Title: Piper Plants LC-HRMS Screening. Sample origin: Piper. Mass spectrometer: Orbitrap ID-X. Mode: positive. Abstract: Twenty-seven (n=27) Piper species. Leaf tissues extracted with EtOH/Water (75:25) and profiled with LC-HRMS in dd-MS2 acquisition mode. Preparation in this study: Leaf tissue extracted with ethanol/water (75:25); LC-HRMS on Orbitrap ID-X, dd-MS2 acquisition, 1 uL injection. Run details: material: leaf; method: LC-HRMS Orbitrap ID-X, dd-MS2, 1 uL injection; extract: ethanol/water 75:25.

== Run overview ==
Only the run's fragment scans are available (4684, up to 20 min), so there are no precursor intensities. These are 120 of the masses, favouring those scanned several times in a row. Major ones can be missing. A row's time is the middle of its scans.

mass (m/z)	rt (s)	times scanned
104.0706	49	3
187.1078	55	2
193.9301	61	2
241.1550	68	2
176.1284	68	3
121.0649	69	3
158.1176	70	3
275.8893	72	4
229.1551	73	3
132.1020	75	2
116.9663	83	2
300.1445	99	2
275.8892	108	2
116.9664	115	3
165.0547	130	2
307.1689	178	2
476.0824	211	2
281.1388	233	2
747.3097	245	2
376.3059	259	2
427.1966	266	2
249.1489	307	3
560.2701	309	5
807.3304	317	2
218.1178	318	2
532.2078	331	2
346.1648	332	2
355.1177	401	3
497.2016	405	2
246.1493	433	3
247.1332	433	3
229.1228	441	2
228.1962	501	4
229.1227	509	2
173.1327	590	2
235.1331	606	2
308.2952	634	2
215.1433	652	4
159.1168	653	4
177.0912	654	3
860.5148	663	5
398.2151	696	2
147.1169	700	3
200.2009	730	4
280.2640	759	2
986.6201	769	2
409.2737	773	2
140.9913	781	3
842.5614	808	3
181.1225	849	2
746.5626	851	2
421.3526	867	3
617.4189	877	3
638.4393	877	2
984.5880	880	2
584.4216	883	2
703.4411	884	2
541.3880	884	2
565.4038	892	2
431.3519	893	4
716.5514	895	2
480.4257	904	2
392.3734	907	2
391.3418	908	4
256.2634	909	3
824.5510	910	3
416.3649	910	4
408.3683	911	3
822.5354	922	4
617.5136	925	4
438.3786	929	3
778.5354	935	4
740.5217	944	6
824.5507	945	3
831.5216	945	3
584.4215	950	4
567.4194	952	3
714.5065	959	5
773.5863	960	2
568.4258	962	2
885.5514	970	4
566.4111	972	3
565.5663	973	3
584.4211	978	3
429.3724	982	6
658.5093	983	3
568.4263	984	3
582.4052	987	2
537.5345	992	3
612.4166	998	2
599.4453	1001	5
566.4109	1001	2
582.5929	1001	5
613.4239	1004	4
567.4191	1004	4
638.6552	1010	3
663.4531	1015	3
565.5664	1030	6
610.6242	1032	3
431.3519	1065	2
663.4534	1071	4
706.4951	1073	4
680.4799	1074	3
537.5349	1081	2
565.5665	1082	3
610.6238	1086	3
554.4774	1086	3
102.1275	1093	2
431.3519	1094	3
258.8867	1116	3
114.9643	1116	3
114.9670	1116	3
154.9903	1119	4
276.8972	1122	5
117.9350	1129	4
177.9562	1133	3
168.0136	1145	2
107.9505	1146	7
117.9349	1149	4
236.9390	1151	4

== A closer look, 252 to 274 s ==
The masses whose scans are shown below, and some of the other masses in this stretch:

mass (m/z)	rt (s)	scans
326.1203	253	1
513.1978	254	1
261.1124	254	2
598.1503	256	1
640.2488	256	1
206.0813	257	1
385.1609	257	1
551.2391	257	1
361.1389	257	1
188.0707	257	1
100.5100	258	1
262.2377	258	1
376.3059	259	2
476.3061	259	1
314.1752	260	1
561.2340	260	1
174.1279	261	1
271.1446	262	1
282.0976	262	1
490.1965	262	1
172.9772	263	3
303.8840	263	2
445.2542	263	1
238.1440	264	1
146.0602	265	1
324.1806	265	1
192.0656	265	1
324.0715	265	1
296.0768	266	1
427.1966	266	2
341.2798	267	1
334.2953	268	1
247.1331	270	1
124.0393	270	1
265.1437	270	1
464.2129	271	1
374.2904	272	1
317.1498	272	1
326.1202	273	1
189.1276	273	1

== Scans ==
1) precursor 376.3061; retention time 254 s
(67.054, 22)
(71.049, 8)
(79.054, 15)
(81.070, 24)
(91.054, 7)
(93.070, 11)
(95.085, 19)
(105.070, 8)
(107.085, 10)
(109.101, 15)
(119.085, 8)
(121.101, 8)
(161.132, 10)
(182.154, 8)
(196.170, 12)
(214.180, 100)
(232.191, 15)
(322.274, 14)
Ion formula probably C20H42NO5+.
Peak assignments: 322.274 C20H36NO2+ loss of 3 H2O; 232.191 C12H26NO3+; 214.180 C12H24NO2+; 196.170 C12H22NO+; 182.154 C11H20NO+; 161.132 C12H17+; 121.101 C9H13+; 119.085 C9H11+; 109.101 C8H13+; 107.085 C8H11+; 105.070 C8H9+; 95.085 C7H11+; 93.070 C7H9+; 91.054 C7H7+; 81.070 C6H9+; 79.054 C6H7+; 71.049 C4H7O+; 67.054 C5H7+

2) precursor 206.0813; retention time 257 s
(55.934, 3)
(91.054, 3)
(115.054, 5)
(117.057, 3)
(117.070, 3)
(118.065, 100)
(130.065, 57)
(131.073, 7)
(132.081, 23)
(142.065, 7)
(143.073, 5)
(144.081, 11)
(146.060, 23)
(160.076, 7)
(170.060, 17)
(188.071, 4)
C11H11NO3, seen as [M+H]+. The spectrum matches Indolelactic acid, [nH]1cc(CC(O)C(=O)O)c2ccccc12 (MSI level 2). Compound class: Indoles and derivatives.
Peak assignments: 170.060 C11H8NO+ loss of 2 H2O; 160.076 C10H10NO+ loss of CH2O2; 146.060 C9H8NO+ loss of C2H4O2; 144.081 C10H10N+ loss of CH2O3; 142.065 C10H8N+ loss of CH2O2 + H2O; 132.081 C9H10N+ loss of C2H2O3; 130.065 C9H8N+ indolylmethyl (quinolinium); 118.065 C8H8N+ loss of C3H4O3; 115.054 C9H7+ loss of C2H5NO3

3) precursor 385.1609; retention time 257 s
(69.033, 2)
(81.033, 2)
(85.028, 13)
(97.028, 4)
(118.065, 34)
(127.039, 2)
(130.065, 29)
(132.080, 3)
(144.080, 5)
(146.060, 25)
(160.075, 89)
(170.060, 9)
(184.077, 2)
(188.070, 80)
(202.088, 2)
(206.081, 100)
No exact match. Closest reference: Cnidioside A, O=C(O)CCc1cc2ccoc2cc1OC1OC(CO)C(O)C(O)C1O ([M+NH4]+ 386.1446), shifted by -0.9840 (+HN -O). 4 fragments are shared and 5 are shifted. Formula C17H21NO8, [M+NH4]+. The link is tentative.
Peak assignments: 206.081 C11H12NO3+; 188.070 C11H10NO2+; 160.075 C10H10NO+; 146.060 C9H8NO+; 132.080 C9H10N+; 118.065 C8H8N+; 97.028 C5H5O2+; 85.028 C4H5O2+; 81.033 C5H5O+; 69.033 C4H5O+

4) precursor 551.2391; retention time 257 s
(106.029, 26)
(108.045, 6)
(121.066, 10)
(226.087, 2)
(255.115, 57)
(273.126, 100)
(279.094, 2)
Ion formula probably C30H35N2O8+. This ion alone may not settle the call.

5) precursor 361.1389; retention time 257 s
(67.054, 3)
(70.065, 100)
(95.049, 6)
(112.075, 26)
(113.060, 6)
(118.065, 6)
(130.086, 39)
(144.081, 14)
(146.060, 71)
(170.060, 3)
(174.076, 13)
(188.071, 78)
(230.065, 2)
Tentative formulas, best first: C18H21N2O6+ 0.65. Top candidate: [M+H]+ of C18H20N2O6. If C18H21N2O6+: peaks explained: 188.071 C11H10NO2+, 174.076 C7H12NO4+, 146.060 C9H8NO+, 144.081 C10H10N+, 130.086 C6H12NO2+, 118.065 C8H8N+, 113.060 C6H9O2+, 112.075 C6H10NO+, 95.049 C6H7O+, 70.065 C4H8N+. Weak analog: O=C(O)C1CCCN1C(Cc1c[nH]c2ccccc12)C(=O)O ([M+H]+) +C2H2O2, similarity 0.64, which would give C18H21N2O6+.

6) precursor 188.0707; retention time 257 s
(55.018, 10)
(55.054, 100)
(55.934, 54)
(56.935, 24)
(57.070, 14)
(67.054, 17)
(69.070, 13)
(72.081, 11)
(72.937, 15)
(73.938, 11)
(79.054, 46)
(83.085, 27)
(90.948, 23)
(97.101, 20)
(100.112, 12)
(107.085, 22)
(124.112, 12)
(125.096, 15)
Ion formula probably C11H10NO2+. Much of the strong signal is not assigned to this ion.

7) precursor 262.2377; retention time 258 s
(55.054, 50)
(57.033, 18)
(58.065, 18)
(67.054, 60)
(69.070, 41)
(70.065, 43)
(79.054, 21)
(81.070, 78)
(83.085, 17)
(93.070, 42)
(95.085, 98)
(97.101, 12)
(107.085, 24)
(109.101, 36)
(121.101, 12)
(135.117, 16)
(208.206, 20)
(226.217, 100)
Composition C14H32NO3+; not identified further.
Peak assignments: 226.217 C14H28NO+ loss of 2 H2O; 208.206 C14H26N+ loss of 3 H2O; 135.117 C10H15+; 121.101 C9H13+; 109.101 C8H13+; 107.085 C8H11+; 97.101 C7H13+; 95.085 C7H11+; 93.070 C7H9+; 83.085 C6H11+; 81.070 C6H9+; 79.054 C6H7+; 70.065 C4H8N+; 69.070 C5H9+; 67.054 C5H7+; 58.065 C3H8N+; 57.033 C3H5O+; 55.054 C4H7+

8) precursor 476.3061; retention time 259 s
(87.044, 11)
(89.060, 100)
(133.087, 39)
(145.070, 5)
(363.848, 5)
[M+NH4]+ of C20H42O11: decaethylene glycol, OCCOCCOCCOCCOCCOCCOCCOCCOCCOCCO. Likely class: Organooxygen compounds.
Peak assignments: 133.087 C6H13O3+; 89.060 C4H9O2+; 87.044 C4H7O2+
Chance of each structure for C20H42O11 [M+NH4]+: decaethylene glycol, OCCOCCOCCOCCOCCOCCOCCOCCOCCOCCO 0.90; COC(COCCOCCOCCOCCOCCOCCOCCOCCO)OC 0.04; not listed 0.06

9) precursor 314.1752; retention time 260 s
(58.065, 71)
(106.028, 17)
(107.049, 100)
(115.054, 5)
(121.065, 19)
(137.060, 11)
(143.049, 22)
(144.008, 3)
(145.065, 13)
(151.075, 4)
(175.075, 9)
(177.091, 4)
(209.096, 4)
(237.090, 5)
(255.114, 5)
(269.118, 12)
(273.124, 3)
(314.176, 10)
[M]+ of Lotusine (C19H24NO3); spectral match. COc1cc2c(cc1O)CC[N+](C)(C)C2Cc1ccc(O)cc1 Alternative with the same formula: Magnocurarine (COc1cc2c(cc1O)C(Cc1ccc(O)cc1)[N+](C)(C)CC2). (Isoquinolines and derivatives).
Peak assignments: 314.176 precursor; 269.118 C17H17O3+ loss of C2H7N; 237.090 C16H13O2+; 209.096 C15H13O+; 177.091 C11H13O2+; 175.075 C11H11O2+; 151.075 C9H11O2+; 145.065 C10H9O+; 143.049 C10H7O+; 137.060 C8H9O2+; 121.065 C8H9O+; 115.054 C9H7+; 107.049 C7H7O+; 58.065 C3H8N+

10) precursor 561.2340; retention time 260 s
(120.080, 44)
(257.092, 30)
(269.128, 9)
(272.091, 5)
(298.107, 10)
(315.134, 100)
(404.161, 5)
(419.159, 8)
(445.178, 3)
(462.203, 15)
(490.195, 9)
Ion formula probably C30H33N4O7+.
Peak assignments: 490.195 C27H28N3O6+ loss of C3H5NO; 462.203 C26H28N3O5+ loss of C4H5NO2; 419.159 C24H23N2O5+; 315.134 C17H19N2O4+; 298.107 C17H16NO4+; 272.091 C15H14NO4+; 269.128 C16H17N2O2+; 257.092 C14H13N2O3+; 120.080 C8H10N+
Chance of each structure for C30H32N4O7 [M+H]+: Cc1c(NC(=O)C(Cc2ccccc2)NC(=O)C(C)NC(=O)C(C)N)ccc2oc(=O)c3c(c12)C(=O)CCCC3=O 0.12; not listed 0.88

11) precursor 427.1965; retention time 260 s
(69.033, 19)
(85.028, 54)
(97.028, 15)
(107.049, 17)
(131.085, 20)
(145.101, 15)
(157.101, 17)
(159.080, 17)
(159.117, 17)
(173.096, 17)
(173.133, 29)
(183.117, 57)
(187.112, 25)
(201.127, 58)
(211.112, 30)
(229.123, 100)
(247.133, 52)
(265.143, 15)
Likely formula C21H30O9 ([M+H]+, ion C21H31O9+). Likely class: Prenol lipids.
Peak assignments: 265.143 C15H21O4+; 247.133 C15H19O3+; 229.123 C15H17O2+; 211.112 C15H15O+; 201.127 C14H17O+; 187.112 C13H15O+; 183.117 C14H15+; 173.133 C13H17+; 173.096 C12H13O+; 159.117 C12H15+; 159.080 C11H11O+; 157.101 C12H13+; 145.101 C11H13+; 131.085 C10H11+; 107.049 C7H7O+; 97.028 C5H5O2+; 85.028 C4H5O2+; 69.033 C4H5O+

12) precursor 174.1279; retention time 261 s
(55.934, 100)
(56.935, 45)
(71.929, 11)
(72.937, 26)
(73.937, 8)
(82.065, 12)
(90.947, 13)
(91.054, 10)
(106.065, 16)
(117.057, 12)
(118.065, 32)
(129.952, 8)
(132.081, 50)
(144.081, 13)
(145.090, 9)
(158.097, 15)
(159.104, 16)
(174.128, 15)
Likely formula C12H15N ([M+H]+, ion C12H16N+). Much of the strong signal is not assigned to this ion.

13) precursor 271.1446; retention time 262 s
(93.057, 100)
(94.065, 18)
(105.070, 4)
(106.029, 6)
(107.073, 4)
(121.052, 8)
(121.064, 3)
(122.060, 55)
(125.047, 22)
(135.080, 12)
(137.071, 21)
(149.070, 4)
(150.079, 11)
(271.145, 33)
Likely formula C16H19N2O2 ([M]+, ion C16H19N2O2+). Likely class: Pyridines and derivatives.
Peak assignments: 271.145 precursor; 150.079 C8H10N2O+•; 137.071 C7H9N2O+; 135.080 C9H11O+; 125.047 C6H7NO2+•; 122.060 C7H8NO+; 106.029 C6H4NO+; 94.065 C6H8N+; 93.057 C6H7N+•
Chance of each structure: COc1ccc(CCNC(=O)c2ccc[n+](C)c2)cc1 as [M]+ (in silico) 0.20; N-[2-(4-methoxyphenyl)ethyl]-6-methylpyridine-3-carboxamide, COc1ccc(CCNC(=O)c2ccc(C)nc2)cc1 as [M+H]+ 0.04; not listed 0.76

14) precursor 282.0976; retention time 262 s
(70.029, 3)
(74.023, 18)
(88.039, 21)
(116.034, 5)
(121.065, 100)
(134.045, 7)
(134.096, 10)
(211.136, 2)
Tentatively 2-[[2-(4-methoxyphenyl)acetyl]amino]butanedioic acid, COc1ccc(CC(=O)NC(CC(=O)O)C(=O)O)cc1 (C13H15NO6, [M+H]+). Likely class: Carboxylic acids and derivatives.
Peak assignments: 134.096 C9H12N+; 134.045 C4H8NO4+; 121.065 C8H9O+; 116.034 C4H6NO3+; 88.039 C3H6NO2+; 74.023 C2H4NO2+
Chance of each structure for C13H15NO6 [M+H]+: 2-[[2-(4-methoxyphenyl)acetyl]amino]butanedioic acid, COc1ccc(CC(=O)NC(CC(=O)O)C(=O)O)cc1 0.57; not listed 0.43

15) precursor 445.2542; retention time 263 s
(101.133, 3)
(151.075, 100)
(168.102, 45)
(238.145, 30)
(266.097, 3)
Low-mass fragments fit 168.102 C9H14NO2+, 151.075 C9H11O2+.

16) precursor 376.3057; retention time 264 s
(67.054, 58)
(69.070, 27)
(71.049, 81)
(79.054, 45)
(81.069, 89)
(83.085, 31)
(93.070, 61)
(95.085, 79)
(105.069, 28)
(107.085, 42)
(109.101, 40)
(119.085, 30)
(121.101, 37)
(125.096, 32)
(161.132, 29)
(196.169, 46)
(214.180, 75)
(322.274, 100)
Composition C20H42NO5+; not identified further.
Peak assignments: 322.274 C20H36NO2+ loss of 3 H2O; 214.180 C12H24NO2+; 196.169 C12H22NO+; 161.132 C12H17+; 125.096 C8H13O+; 121.101 C9H13+; 119.085 C9H11+; 109.101 C8H13+; 107.085 C8H11+; 105.069 C8H9+; 95.085 C7H11+; 93.070 C7H9+; 83.085 C6H11+; 81.069 C6H9+; 79.054 C6H7+; 71.049 C4H7O+; 69.070 C5H9+; 67.054 C5H7+

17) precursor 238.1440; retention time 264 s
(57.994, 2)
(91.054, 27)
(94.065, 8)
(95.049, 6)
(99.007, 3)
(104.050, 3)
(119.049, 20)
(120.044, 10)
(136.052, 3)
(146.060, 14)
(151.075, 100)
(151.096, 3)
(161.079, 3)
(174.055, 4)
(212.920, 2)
Composition C13H20NO3+; not identified further. Likely class: Phenols.
Peak assignments: 151.075 C9H11O2+ loss of C4H9NO; 120.044 C7H6NO+; 119.049 C8H7O+; 95.049 C6H7O+; 94.065 C6H8N+; 91.054 C7H7+

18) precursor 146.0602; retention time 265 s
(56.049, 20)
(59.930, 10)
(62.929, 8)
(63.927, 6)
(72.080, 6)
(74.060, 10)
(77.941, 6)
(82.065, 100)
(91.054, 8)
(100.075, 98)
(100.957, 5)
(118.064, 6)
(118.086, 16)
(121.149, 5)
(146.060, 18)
Composition C9H8NO+; not identified further.

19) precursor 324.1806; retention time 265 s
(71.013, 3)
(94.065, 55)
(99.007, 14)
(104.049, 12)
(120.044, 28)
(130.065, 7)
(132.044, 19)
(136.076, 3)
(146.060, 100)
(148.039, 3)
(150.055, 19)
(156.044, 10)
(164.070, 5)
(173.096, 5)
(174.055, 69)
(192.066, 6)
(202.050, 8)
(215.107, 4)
Likely formula C17H25NO5 ([M+H]+, ion C17H26NO5+).
Peak assignments: 215.107 C14H15O2+; 192.066 C10H10NO3+; 174.055 C10H8NO2+; 173.096 C12H13O+; 164.070 C9H10NO2+; 156.044 C10H6NO+; 150.055 C8H8NO2+; 146.060 C9H8NO+; 132.044 C8H6NO+; 130.065 C9H8N+; 120.044 C7H6NO+; 104.049 C7H6N+; 99.007 C4H3O3+; 94.065 C6H8N+

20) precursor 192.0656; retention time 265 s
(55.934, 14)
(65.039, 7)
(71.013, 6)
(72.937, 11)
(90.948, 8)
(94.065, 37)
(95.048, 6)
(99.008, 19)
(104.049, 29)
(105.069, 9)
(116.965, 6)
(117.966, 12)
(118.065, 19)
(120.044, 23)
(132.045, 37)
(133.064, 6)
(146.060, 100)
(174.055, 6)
Composition C10H10NO3+; not identified further.
Peak assignments: 174.055 C10H8NO2+ loss of H2O; 146.060 C9H8NO+ loss of CH2O2; 133.064 C9H9O+ loss of CHNO2; 132.045 C8H6NO+ loss of C2H4O2; 120.044 C7H6NO+ loss of C3H4O2; 118.065 C8H8N+ loss of C2H2O3; 105.069 C8H9+ loss of C2HNO3; 104.049 C7H6N+ loss of C3H4O3; 99.008 C4H3O3+ loss of C6H7N; 95.048 C6H7O+ loss of C4H3NO2; 94.065 C6H8N+ loss of C4H2O3; 71.013 C3H3O2+; 65.039 C5H5+
Chance of each structure for C10H9NO3 [M+H]+: Kynurenine Yellow, O=C1CC(C(=O)O)Nc2ccccc21 0.11; not listed 0.89

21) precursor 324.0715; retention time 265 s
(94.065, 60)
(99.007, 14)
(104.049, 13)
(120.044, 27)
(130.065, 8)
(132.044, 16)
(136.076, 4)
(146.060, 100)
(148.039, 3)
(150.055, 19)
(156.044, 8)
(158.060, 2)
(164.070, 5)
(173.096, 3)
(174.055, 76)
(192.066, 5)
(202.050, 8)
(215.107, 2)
Ion formula probably C14H14NO8+.
Peak assignments: 202.050 C11H8NO3+; 192.066 C10H10NO3+; 174.055 C10H8NO2+; 164.070 C9H10NO2+; 156.044 C10H6NO+; 150.055 C8H8NO2+; 146.060 C9H8NO+; 132.044 C8H6NO+; 130.065 C9H8N+; 120.044 C7H6NO+; 104.049 C7H6N+; 99.007 C4H3O3+; 94.065 C6H8N+

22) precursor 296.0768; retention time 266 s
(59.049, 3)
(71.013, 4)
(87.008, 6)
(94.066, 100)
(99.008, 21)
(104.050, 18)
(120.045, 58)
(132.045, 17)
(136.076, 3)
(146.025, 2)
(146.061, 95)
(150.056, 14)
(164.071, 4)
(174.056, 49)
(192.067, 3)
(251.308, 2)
Neutral losses: C6H8O6 to 120.045. Low-mass fragments fit 104.050 C7H6N+, 99.008 C4H3O3+, 94.066 C6H8N+, 87.008 C3H3O3+.

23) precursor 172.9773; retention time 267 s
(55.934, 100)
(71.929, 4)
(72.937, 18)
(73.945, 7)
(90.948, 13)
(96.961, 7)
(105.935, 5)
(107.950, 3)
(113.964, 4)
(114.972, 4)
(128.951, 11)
Reads as inorganic or metal-containing ion.

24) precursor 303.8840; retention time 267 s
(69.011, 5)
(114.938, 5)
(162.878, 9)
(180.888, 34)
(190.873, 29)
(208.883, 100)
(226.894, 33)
Reads as inorganic or metal-containing ion.

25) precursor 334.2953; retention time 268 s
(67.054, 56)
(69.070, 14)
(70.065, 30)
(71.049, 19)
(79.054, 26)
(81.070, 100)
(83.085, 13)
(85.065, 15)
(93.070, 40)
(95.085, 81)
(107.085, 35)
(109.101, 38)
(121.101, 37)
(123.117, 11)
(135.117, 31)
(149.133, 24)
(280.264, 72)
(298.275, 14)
Likely formula C18H39NO4 ([M+H]+, ion C18H40NO4+).
Peak assignments: 280.264 C18H34NO+ loss of 3 H2O; 149.133 C11H17+; 135.117 C10H15+; 123.117 C9H15+; 121.101 C9H13+; 109.101 C8H13+; 107.085 C8H11+; 95.085 C7H11+; 93.070 C7H9+; 85.065 C5H9O+; 83.085 C6H11+; 81.070 C6H9+; 79.054 C6H7+; 71.049 C4H7O+; 70.065 C4H8N+; 69.070 C5H9+; 67.054 C5H7+

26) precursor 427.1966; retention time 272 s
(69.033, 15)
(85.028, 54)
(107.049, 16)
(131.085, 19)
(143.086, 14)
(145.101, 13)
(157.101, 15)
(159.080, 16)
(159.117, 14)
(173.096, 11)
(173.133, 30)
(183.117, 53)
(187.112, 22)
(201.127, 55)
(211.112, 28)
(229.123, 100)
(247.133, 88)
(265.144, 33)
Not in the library, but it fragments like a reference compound (CC1=C2CC(O)(C(C)(C)O)C(OC3OC(CO)C(O)C(O)C3O)CC(C)C2CC1=O) offset by -4.0313 = -H4. (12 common, 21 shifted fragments) Likely C21H30O9, observed as [M+H]+. The link is tentative.
Peak assignments: 265.144 C15H21O4+; 247.133 C15H19O3+; 229.123 C15H17O2+; 211.112 C15H15O+; 201.127 C14H17O+; 187.112 C13H15O+; 183.117 C14H15+; 173.133 C13H17+; 173.096 C12H13O+; 159.117 C12H15+; 159.080 C11H11O+; 157.101 C12H13+; 145.101 C11H13+; 143.086 C11H11+; 131.085 C10H11+; 107.049 C7H7O+; 85.028 C4H5O2+

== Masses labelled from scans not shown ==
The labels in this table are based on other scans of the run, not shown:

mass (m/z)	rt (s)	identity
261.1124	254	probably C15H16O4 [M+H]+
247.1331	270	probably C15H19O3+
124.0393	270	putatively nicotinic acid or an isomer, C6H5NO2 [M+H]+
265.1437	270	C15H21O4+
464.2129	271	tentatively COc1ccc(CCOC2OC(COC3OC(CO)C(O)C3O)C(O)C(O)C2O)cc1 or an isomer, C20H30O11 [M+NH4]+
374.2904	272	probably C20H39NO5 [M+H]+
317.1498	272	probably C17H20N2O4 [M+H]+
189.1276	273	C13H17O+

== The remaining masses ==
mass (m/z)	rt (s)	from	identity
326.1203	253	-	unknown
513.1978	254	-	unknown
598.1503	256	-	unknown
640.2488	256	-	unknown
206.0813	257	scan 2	putatively Indolelactic acid, C11H11NO3 [M+H]+
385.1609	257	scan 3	probably C17H21NO8 [M+NH4]+
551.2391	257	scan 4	tentatively C30H35N2O8+
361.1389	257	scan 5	unknown
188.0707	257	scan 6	tentatively C11H10NO2+ (the spectrum may be mixed)
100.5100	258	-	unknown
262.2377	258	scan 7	C14H32NO3+
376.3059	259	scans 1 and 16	tentatively C20H42NO5+
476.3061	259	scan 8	decaethylene glycol, C20H42O11 [M+NH4]+, usually a lab contaminant
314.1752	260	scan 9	putatively Lotusine or an isomer, C19H24NO3 [M]+
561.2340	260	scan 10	tentatively C30H33N4O7+
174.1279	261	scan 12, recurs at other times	probably C12H15N [M+H]+ (the spectrum may be mixed) (perhaps background, or a peak's tail)
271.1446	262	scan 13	probably C16H19N2O2 [M]+
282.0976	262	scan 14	tentatively 2-[[2-(4-methoxyphenyl)acetyl]amino]butanedioic acid, C13H15NO6 [M+H]+
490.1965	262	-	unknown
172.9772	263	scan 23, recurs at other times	probably an inorganic or metal-containing ion (perhaps background, or a peak's tail)
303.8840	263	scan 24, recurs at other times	probably an inorganic or metal-containing ion (perhaps background, or a peak's tail)
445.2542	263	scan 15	unknown
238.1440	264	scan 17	C13H20NO3+
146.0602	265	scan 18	probably C9H8NO+
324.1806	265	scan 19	probably C17H25NO5 [M+H]+
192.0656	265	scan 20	C10H10NO3+
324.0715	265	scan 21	tentatively C14H14NO8+
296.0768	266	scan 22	unknown
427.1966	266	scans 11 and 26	probably C21H30O9 [M+H]+
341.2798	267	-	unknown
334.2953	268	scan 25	probably C18H39NO4 [M+H]+
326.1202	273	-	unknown